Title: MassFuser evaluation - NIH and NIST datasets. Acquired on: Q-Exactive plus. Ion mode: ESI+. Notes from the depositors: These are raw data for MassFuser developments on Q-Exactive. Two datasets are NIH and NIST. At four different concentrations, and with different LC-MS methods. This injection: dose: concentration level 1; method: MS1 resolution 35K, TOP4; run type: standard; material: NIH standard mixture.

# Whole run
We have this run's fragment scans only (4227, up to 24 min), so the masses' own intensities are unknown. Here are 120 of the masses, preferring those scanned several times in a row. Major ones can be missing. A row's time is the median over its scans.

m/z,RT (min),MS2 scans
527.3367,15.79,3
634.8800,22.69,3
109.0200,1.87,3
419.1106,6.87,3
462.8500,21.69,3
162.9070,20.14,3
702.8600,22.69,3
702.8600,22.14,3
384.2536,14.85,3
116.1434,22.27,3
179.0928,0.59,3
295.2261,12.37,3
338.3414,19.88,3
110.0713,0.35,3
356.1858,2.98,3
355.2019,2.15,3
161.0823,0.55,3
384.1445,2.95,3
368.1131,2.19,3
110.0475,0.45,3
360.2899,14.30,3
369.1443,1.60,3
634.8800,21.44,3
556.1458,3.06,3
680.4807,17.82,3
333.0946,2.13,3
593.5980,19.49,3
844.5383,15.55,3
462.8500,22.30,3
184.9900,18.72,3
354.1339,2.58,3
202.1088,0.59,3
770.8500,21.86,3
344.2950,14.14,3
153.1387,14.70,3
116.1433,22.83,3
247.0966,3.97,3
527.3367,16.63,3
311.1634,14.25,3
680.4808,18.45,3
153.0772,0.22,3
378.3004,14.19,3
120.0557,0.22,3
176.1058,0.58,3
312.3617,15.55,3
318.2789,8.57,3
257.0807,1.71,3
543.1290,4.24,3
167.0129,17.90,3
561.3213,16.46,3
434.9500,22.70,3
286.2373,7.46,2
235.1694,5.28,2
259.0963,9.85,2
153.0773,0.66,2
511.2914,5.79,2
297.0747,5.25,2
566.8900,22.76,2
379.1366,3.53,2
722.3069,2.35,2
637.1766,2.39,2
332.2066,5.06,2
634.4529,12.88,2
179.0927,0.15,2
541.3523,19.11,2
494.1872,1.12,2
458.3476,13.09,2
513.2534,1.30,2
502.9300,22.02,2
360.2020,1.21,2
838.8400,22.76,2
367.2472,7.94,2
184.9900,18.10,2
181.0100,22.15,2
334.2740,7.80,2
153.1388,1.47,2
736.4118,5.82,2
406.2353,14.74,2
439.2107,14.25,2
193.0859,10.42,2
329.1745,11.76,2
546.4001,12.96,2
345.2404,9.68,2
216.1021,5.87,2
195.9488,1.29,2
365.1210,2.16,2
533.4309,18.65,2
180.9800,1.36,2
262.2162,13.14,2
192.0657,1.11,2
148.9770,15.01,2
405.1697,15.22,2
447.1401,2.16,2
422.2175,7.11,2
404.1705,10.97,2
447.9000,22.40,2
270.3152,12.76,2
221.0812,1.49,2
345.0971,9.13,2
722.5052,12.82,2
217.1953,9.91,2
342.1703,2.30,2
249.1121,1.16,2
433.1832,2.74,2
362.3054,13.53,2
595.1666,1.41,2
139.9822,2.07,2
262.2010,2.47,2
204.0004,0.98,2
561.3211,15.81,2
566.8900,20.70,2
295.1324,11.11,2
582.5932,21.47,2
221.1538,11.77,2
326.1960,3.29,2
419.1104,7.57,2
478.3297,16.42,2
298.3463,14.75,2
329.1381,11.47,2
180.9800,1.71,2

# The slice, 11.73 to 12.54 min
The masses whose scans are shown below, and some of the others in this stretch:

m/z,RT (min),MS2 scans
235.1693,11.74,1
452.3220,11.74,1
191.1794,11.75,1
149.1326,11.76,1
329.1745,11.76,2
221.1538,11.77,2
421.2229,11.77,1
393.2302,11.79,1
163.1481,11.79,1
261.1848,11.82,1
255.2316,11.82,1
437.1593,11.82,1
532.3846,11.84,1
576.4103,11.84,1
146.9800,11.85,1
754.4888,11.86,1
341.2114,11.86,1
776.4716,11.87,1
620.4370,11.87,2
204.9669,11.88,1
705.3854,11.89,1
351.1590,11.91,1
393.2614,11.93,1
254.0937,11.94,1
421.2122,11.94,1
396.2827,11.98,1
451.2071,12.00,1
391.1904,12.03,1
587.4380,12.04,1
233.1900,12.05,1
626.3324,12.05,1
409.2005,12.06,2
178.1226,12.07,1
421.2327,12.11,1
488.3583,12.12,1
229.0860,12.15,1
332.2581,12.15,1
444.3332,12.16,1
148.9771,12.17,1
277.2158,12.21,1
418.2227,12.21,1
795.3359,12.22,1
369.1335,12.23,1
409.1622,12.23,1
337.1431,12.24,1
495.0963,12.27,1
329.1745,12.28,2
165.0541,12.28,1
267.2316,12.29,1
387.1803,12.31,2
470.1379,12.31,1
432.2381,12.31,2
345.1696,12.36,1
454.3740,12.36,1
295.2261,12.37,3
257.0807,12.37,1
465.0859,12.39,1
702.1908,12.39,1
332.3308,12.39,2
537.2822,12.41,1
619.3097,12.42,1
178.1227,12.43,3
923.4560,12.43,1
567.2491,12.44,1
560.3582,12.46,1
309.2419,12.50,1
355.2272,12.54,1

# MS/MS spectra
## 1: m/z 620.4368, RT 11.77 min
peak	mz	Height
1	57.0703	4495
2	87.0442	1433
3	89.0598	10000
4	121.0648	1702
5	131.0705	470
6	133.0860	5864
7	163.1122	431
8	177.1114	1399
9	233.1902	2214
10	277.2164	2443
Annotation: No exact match. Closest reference: Nonoxynol-9, CCCCCCCCCc1ccc(OCCOCCOCCOCCOCCOCCOCCOCCOCCO)cc1 ([M+NH4]+ 634.4525), shifted by -14.0157 (-CH2). So [M+NH4]+ of C32H58O10. Likely change: one CH2 fewer (demethylated form or lower homolog). The scaffold is a hypothesis.

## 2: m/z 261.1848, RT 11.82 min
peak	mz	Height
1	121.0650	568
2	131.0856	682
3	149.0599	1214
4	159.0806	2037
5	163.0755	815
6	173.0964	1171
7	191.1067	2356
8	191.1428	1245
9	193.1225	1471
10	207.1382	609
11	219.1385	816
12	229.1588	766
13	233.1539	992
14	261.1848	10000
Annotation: Ion formula probably C17H25O2+.

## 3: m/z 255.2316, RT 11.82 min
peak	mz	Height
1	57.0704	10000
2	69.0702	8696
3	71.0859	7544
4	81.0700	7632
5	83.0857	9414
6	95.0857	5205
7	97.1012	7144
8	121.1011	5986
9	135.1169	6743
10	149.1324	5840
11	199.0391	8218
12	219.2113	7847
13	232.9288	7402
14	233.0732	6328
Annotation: The ion is C16H31O2+.

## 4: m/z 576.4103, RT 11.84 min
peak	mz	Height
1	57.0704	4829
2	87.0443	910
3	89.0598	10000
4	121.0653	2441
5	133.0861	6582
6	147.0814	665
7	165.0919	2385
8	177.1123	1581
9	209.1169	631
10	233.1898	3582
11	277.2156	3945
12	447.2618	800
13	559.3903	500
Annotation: Tentatively Anapoe-X-114, CC(C)(C)CC(C)(C)c1ccc(OCCOCCOCCOCCOCCOCCOCCOCCO)cc1 (C30H54O9, [M+NH4]+).
Ranked candidates for C30H54O9 [M+NH4]+: Anapoe-X-114, CC(C)(C)CC(C)(C)c1ccc(OCCOCCOCCOCCOCCOCCOCCOCCO)cc1: 0.53; CCCCCCCCc1ccc(OCCOCCOCCOCCOCCOCCOCCOCCO)cc1: 0.11; not listed: 0.36

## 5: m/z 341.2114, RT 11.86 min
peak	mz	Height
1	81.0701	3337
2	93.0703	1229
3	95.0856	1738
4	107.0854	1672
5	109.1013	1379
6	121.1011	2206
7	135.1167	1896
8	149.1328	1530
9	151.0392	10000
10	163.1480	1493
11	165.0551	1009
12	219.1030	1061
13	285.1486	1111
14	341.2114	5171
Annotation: The ion is C22H29O3+. Class: Prenol lipids.

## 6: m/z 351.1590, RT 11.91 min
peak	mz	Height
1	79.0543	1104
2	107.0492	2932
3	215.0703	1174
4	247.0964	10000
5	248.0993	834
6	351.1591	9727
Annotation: The ion is C22H23O4+.

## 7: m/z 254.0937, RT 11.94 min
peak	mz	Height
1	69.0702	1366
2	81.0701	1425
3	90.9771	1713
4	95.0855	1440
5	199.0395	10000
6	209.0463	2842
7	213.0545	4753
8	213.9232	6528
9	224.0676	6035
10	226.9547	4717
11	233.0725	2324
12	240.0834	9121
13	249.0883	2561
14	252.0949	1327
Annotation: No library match. Formula: undetermined. Small ions: 95.0855 C7H11+, 81.0701 C6H9+, 69.0702 C5H9+.

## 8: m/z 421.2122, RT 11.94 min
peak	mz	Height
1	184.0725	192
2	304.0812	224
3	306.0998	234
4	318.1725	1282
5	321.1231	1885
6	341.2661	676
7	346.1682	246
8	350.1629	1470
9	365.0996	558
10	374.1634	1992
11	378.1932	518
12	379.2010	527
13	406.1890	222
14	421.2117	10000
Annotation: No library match. Tentative formulas, best first: C25H29N2O4+, score 0.47. Precursor loses C2H2O to 379.2010.

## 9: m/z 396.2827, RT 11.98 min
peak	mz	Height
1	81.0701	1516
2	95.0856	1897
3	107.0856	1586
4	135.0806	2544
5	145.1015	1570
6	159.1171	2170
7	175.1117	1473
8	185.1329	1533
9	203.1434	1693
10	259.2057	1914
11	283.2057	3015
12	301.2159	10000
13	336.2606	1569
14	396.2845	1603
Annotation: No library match. Formula: undetermined. Precursor loses C2H4O2 to 336.2606. Small ions: 159.1171 C12H15+, 145.1015 C11H13+, 135.0806 C9H11O+, 107.0856 C8H11+, 95.0856 C7H11+.

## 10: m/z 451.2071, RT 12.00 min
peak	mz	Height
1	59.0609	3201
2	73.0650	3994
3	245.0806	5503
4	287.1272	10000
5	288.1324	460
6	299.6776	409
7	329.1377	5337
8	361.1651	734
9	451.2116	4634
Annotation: Ion formula probably C22H31N2O8+.

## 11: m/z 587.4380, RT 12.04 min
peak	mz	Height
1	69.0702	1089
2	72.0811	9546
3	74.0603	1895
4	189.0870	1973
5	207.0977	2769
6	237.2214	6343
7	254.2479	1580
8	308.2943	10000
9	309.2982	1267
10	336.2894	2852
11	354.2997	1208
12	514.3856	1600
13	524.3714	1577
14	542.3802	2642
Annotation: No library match. Tentative formulas, best first: C30H59N4O7+, score 0.42. Precursor loses C2H7N to 542.3802. Small ions: 74.0603 C3H8NO+, 72.0811 C4H10N+, 69.0702 C5H9+.

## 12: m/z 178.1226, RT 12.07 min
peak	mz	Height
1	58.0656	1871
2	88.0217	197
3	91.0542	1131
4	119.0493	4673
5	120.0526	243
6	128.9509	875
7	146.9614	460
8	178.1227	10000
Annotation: The ion is C11H16NO+.
Ranked candidates for C11H16NO [M]+: (3-formylphenyl)methyl-trimethylazanium, C[N+](C)(C)Cc1cccc(C=O)c1: 0.34; (2-formylphenyl)methyl-trimethylazanium, C[N+](C)(C)Cc1ccccc1C=O: 0.27; trimethyl(phenacyl)azanium, C[N+](C)(C)CC(=O)c1ccccc1: 0.16; (4-formylphenyl)methyl-trimethylazanium, C[N+](C)(C)Cc1ccc(C=O)cc1: 0.04; not listed: 0.19

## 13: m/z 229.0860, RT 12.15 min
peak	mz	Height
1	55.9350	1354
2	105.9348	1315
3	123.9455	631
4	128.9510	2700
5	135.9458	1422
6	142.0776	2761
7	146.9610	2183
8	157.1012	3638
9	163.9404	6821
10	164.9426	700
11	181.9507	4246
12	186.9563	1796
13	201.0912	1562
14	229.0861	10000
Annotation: The ion is C14H13O3+.

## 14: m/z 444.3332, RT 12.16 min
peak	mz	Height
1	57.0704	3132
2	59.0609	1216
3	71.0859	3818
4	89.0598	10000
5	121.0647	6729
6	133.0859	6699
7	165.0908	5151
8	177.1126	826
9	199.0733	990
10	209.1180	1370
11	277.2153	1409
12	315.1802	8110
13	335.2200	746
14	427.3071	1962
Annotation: Likely CC(C)(C)CC(C)(C)c1ccc(OCCOCCOCCOCCOCCO)cc1 (C24H42O6, [M+NH4]+). Class: Benzene and substituted derivatives.
Ranked candidates for C24H42O6 [M+NH4]+: CC(C)(C)CC(C)(C)c1ccc(OCCOCCOCCOCCOCCO)cc1: 0.75; not listed: 0.25

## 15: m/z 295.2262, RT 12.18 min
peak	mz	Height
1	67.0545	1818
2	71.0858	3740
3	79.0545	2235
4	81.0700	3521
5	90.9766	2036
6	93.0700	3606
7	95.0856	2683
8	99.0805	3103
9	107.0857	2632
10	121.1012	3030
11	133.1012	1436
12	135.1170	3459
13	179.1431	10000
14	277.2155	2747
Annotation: Lipid FA 18:3;O (C18H30O3, [M+H]+), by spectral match. Only the carbons, unsaturation and extra oxygens of the chain are known.

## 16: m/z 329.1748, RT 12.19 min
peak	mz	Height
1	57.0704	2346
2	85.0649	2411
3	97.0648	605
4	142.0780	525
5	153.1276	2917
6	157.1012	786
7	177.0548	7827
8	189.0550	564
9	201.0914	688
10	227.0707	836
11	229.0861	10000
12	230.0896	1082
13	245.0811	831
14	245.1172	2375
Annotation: The ion is C20H25O4+. Class: Coumarins and derivatives.

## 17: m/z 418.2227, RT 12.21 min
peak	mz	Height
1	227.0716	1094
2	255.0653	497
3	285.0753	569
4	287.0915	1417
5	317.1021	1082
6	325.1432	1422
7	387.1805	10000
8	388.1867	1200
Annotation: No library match. Tentative formulas, best first: C23H32NO6+, score 0.59. Precursor loses CH5N to 387.1805.

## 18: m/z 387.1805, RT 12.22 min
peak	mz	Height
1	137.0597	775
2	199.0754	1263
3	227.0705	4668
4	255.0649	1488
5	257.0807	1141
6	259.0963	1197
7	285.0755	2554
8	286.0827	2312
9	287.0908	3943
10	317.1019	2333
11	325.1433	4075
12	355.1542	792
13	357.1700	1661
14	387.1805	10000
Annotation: The ion is C22H27O6+. Class: Tannins.

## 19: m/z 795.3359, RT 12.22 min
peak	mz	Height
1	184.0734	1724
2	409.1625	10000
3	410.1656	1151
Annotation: [2M+Na]+ of C22H26O6; a weak lead is (+)Gomisin-M2, COc1cc2c(c(OC)c1OC)-c1c(cc3c(c1O)OCO3)CC(C)C(C)C2 or something close to it. Class: Tannins. This ion alone may not settle the call.

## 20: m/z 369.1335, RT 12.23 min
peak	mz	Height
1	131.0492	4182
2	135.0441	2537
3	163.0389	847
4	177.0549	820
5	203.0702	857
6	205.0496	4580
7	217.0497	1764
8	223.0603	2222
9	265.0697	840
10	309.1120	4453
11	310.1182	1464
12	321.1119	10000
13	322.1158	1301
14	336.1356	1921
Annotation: Ion formula probably C21H21O6+.

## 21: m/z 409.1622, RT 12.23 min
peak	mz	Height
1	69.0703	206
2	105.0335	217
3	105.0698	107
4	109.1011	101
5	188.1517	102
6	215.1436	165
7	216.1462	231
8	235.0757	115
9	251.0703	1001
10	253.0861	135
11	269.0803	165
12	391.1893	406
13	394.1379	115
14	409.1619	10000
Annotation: Elutes with scan 19, and together they fit one molecule, C22H26O6, as [2M+Na]+ there and [M+Na]+ here. [M+Na]+ of C22H26O6; a weak lead is (+)Gomisin-M2, COc1cc2c(c(OC)c1OC)-c1c(cc3c(c1O)OCO3)CC(C)C(C)C2 or something close to it. Class: Tannins. This ion alone may not settle the call.

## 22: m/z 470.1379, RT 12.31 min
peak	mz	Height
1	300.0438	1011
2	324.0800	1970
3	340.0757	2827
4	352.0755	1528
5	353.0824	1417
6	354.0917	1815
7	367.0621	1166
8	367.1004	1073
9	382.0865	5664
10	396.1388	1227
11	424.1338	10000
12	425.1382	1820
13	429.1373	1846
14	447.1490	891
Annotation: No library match. Formula: undetermined. Precursor loses CH2O2 to 424.1338, C2H2O3 to 396.1388, C6H10O4 to 324.0800.

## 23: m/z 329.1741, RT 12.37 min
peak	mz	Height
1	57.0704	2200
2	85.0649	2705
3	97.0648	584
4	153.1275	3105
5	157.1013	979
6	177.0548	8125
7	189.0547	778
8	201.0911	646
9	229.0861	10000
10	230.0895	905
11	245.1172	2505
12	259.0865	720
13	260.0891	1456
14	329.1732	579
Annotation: Ion C20H25O4+, likely [M+H]+ of C20H24O4; structure open.
Ranked candidates for C20H24O4 [M+H]+: Cc1cccc2oc(=O)c3c(c12)OC(C)C3(C)CC(=O)CC(C)C (in silico): 0.16; C=CC(C)(CC(=O)CC(C)C)c1c(O)c2c(C)cccc2oc1=O (in silico): 0.03; Cc1cccc2oc3c(c(=O)c12)C(C)C(C)(CC(=O)CC(C)C)O3 (in silico): 0.03; not listed: 0.78

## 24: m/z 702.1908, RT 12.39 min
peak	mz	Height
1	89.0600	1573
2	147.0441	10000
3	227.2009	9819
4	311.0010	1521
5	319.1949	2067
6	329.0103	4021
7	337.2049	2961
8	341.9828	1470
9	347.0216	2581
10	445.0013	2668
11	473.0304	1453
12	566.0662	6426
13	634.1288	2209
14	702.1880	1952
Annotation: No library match. Formula: undetermined. Precursor loses C5H8 to 634.1288. Small ions: 89.0600 C4H9O2+.

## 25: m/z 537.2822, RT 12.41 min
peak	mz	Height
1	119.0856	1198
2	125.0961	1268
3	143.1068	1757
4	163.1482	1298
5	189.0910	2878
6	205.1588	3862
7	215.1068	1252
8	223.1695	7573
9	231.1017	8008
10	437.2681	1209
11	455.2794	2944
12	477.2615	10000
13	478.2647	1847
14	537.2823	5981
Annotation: Tentatively Stemphone C, CC=C(C)C(OC(C)=O)C(C)C1=CC(=O)C2=C(OC3(C)CCC4OC(C(C)(C)O)CCC4(C)C3C2)C1=O (C30H42O7, [M+Na]+).
Ranked candidates for C30H42O7 [M+Na]+: Stemphone C, CC=C(C)C(OC(C)=O)C(C)C1=CC(=O)C2=C(OC3(C)CCC4OC(C(C)(C)O)CCC4(C)C3C2)C1=O: 0.54; not listed: 0.46

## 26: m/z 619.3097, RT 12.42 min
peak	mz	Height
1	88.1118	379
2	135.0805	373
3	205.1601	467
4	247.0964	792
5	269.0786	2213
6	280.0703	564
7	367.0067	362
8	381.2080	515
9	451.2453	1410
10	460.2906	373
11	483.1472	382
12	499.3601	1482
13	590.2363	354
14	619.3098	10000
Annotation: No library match. Formula: undetermined. Small ions: 135.0805 C9H11O+, 88.1118 C5H14N+.

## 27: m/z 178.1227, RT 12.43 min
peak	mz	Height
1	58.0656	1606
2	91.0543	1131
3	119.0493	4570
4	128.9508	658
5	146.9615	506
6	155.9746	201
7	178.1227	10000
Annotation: The ion is C11H16NO+.
Ranked candidates for C11H16NO [M]+: (3-formylphenyl)methyl-trimethylazanium, C[N+](C)(C)Cc1cccc(C=O)c1: 0.34; (2-formylphenyl)methyl-trimethylazanium, C[N+](C)(C)Cc1ccccc1C=O: 0.27; trimethyl(phenacyl)azanium, C[N+](C)(C)CC(=O)c1ccccc1: 0.16; (4-formylphenyl)methyl-trimethylazanium, C[N+](C)(C)Cc1ccc(C=O)cc1: 0.04; not listed: 0.19

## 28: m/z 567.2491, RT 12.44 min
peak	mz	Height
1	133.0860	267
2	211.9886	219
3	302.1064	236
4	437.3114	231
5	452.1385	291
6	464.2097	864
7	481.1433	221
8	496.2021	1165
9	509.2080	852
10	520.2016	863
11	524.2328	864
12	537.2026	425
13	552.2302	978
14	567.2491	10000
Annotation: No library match. Formula: undetermined. Small ions: 133.0860 C6H13O3+.

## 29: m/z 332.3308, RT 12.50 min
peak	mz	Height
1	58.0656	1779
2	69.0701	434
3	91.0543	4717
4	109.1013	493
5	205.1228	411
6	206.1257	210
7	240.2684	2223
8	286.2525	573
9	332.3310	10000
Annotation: [M]+ of C23H42N: Benzyl-dimethyl-tetradecylammonium, CCCCCCCCCCCCCC[N+](C)(C)Cc1ccccc1, or an isomer much like it. Class: Benzene and substituted derivatives.

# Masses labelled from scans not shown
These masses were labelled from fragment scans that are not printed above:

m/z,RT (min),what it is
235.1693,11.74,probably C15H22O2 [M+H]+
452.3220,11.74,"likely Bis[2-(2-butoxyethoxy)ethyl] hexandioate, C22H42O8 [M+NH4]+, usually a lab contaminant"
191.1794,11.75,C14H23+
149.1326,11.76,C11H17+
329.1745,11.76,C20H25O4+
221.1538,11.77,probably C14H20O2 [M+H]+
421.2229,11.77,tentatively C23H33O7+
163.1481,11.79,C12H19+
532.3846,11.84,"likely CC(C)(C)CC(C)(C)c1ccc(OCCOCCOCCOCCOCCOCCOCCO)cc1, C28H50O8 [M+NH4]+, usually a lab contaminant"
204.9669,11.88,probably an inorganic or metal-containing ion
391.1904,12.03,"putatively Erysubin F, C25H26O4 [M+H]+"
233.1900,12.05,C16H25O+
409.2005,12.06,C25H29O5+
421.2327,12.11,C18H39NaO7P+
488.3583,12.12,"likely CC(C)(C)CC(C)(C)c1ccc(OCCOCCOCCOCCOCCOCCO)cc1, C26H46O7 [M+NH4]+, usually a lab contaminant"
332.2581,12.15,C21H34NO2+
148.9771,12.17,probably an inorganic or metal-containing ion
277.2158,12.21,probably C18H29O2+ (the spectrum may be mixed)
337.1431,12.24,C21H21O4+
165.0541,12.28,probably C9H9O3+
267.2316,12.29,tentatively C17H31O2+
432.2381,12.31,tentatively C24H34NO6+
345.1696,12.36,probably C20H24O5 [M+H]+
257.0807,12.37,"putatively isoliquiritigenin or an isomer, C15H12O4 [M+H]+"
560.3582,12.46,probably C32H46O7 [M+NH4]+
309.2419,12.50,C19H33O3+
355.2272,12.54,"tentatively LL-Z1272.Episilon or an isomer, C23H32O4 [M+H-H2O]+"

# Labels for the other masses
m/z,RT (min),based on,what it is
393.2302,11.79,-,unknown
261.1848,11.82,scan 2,tentatively C17H25O2+
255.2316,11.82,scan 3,C16H31O2+
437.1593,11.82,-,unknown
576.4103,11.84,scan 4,"tentatively Anapoe-X-114, C30H54O9 [M+NH4]+, usually a lab contaminant"
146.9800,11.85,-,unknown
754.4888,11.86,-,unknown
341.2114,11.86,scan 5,C22H29O3+
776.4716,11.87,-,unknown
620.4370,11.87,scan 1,"probably C32H58O10 [M+NH4]+, in a PEG-type series, so probably a contaminant"
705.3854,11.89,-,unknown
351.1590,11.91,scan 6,C22H23O4+
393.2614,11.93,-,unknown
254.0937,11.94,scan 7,unknown
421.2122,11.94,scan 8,unknown
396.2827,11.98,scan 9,unknown
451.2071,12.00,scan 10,tentatively C22H31N2O8+
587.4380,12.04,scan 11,unknown
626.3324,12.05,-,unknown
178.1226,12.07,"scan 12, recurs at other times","C11H16NO+ (perhaps background, or a peak's tail)"
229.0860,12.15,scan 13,probably C14H13O3+
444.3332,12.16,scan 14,"likely CC(C)(C)CC(C)(C)c1ccc(OCCOCCOCCOCCOCCO)cc1, C24H42O6 [M+NH4]+, usually a lab contaminant"
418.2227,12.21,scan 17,unknown
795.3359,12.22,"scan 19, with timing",probably [2M+Na]+ of the molecule that gives 409.1622 (tentatively (+)Gomisin-M2 or an isomer)
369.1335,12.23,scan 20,tentatively C21H21O6+
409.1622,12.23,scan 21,"tentatively (+)Gomisin-M2 or an isomer, C22H26O6 [M+Na]+"
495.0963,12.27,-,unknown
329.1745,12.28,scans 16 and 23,probably C20H24O4 [M+H]+
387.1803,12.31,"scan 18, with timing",probably [M+H]+ of the molecule that gives 409.1622 (tentatively (+)Gomisin-M2 or an isomer)
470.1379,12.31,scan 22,unknown
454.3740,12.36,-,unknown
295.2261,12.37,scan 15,"putatively FA 18:3;O, C18H30O3 [M+H]+"
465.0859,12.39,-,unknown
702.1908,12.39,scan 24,unknown
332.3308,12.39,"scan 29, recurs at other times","Benzyl-dimethyl-tetradecylammonium or an isomer, C23H42N [M]+, usually a lab contaminant (perhaps background, or a peak's tail)"
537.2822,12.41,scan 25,"tentatively Stemphone C, C30H42O7 [M+Na]+"
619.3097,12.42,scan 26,unknown
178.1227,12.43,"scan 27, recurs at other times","C11H16NO+ (perhaps background, or a peak's tail)"
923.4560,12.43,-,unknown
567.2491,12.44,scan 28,unknown

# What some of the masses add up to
- At 12.23 min, 3 masses probably come from one molecule, tentatively (+)Gomisin-M2 or an isomer (C22H26O6): 409.1622 [M+Na]+, 387.1803 [M+H]+ and 795.3359 [2M+Na]+.